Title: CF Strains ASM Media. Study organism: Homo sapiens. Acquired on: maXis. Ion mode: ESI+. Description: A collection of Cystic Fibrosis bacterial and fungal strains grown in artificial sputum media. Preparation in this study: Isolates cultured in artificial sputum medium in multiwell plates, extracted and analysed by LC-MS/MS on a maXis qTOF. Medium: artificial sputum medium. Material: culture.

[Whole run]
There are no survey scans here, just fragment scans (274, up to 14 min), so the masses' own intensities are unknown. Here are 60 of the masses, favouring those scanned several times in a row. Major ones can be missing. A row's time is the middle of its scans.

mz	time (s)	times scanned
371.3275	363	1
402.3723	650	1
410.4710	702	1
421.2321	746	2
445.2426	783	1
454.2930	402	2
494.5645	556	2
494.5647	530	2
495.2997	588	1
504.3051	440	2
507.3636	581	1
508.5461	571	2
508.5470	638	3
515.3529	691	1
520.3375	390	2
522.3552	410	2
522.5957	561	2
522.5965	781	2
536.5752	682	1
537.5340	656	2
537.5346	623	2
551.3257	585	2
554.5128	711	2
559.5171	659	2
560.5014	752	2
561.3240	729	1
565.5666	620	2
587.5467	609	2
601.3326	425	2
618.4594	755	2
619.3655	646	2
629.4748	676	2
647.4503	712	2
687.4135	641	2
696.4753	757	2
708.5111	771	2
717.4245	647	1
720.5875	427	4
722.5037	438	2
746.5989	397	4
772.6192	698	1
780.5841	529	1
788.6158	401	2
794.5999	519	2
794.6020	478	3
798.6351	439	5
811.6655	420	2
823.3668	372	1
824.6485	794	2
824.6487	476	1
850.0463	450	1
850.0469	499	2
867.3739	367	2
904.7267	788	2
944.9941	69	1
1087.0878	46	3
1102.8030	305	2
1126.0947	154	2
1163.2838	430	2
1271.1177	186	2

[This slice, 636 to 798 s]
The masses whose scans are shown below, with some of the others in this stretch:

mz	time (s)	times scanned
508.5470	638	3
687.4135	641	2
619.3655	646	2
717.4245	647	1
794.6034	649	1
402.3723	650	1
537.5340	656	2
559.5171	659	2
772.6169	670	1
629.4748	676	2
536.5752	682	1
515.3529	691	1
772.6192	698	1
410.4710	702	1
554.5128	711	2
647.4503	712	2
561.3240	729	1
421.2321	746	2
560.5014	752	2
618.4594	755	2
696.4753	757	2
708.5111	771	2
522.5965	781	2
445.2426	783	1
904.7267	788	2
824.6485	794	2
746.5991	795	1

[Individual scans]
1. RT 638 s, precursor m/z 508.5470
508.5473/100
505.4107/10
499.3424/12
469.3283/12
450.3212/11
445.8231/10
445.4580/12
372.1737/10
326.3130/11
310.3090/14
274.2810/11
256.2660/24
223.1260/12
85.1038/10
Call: Tentative composition C34H70NO+. This scan alone may not settle the call.

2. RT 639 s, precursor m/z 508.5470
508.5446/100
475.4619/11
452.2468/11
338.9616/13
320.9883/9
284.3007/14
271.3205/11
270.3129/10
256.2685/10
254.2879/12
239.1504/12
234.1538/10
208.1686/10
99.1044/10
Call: Tentative composition C34H70NO+. This scan alone may not settle the call.

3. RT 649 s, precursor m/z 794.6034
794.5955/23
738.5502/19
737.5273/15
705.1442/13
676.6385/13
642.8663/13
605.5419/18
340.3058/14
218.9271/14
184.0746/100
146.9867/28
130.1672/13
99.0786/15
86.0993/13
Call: Probably PC O-38:5, C46H84NO7P, as [M+H]+. (p = 0.74)

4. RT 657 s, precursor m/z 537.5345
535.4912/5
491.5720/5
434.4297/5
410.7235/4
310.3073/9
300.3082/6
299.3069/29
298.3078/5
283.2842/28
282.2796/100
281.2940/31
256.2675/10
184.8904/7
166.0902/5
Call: Likely formula C34H68N2O2 ([M+H]+, ion C34H69N2O2+). This scan alone may not settle the call. (p = 0.74).
Structure candidates for C34H68N2O2 [M+H]+, most likely first:
  N-[2-(hexadecanoylamino)ethyl]hexadecanamide, CCCCCCCCCCCCCCCC(=O)NCCNC(=O)CCCCCCCCCCCCCCC: 0.21
  2-hexyl-N-[2-(2-hexyldecanoylamino)ethyl]decanamide, CCCCCCCCC(CCCCCC)C(=O)NCCNC(=O)C(CCCCCC)CCCCCCCC: 0.03
  not listed: 0.76
Peak assignments:
  281.2940 C18H37N2+
  282.2796 C18H36NO+
  299.3069 C18H39N2O+

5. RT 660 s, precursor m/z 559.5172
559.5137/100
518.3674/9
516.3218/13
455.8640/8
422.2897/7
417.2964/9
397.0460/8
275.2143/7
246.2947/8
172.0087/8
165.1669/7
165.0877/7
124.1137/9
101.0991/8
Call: Elutes with scan 4, and together they fit one molecule, C34H68N2O2, as [M+H]+ there and [M+Na]+ here. That would make the ion C34H68N2NaO2+.

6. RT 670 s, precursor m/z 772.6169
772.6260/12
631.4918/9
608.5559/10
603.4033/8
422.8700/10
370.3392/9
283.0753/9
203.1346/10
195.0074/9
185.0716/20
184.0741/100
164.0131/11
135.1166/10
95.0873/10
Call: Tentatively the lipid PC O-36:2 (C44H86NO7P, [M+H]+). (p = 0.57).
Peak assignments:
  135.1166 C10H15+
  184.0741 C5H15NO4P+
  772.6260 C44H87NO7P+ precursor

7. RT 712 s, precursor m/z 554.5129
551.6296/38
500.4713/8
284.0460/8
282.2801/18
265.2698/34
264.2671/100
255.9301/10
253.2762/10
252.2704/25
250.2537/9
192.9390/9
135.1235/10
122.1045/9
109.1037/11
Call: Probably Cer 34:1;O3, C34H67NO4, as [M+H]+. (p = 0.74).
Peak assignments:
  250.2537 C17H32N+
  252.2704 C17H34N+
  264.2671 C18H34N+
  282.2801 C18H36NO+
  500.4713 C30H62NO4+ loss of C4H6

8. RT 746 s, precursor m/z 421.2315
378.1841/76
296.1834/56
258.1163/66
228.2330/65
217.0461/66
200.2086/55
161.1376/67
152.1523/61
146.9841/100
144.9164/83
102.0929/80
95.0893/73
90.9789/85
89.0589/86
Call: Tentative composition C18H39NaO7P+. This scan alone may not settle the call.

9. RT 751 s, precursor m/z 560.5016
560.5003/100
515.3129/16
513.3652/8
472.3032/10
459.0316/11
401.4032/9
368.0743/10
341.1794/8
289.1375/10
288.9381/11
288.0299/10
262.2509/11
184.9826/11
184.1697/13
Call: Ion formula C34H67NNaO3+; adduct and structure open. This ion alone may not settle the call.

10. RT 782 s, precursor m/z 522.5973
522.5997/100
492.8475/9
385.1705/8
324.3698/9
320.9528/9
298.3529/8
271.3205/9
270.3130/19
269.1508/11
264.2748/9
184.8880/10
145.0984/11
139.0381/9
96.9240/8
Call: Tentative composition C36H76N+.

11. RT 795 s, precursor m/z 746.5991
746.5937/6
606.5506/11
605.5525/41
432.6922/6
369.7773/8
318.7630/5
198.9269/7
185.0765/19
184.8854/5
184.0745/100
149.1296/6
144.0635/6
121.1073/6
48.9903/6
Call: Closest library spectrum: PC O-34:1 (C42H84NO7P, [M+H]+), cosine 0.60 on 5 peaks; too weak to name it. No formula scored well.

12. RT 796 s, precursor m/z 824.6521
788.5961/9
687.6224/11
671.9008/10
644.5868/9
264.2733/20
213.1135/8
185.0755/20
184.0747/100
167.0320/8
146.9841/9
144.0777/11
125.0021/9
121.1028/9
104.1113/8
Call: Likely formula C48H90NO7P ([M+H]+, ion C48H91NO7P+). (p = 0.82).
Peak assignments:
  146.9841 C4H4O4P+
  213.1135 C11H17O4+

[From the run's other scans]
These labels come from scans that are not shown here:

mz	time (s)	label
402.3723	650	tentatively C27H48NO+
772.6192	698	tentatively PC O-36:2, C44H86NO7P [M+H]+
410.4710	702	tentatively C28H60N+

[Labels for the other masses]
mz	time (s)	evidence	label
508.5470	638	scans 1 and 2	tentatively C34H70NO+
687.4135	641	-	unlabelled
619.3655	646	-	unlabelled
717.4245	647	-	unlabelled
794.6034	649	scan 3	likely PC O-38:5, C46H84NO7P [M+H]+
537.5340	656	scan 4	probably C34H68N2O2 [M+H]+
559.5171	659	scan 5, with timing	probably [M+Na]+ of the molecule that gives 537.5340 (C34H68N2O2)
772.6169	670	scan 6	tentatively PC O-36:2, C44H86NO7P [M+H]+
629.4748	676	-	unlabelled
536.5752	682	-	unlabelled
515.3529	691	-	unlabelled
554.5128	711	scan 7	likely Cer 34:1;O3, C34H67NO4 [M+H]+
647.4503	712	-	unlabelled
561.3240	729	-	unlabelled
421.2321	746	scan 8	tentatively C18H39NaO7P+
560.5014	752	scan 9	probably C34H67NNaO3+
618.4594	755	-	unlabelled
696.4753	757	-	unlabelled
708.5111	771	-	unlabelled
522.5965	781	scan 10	tentatively C36H76N+
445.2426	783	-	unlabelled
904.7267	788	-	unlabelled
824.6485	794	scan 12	probably C48H90NO7P [M+H]+
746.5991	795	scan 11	unlabelled

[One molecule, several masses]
- At 656 s, 2 masses probably come from one molecule, C34H68N2O2: 537.5340 [M+H]+ and 559.5171 [M+Na]+.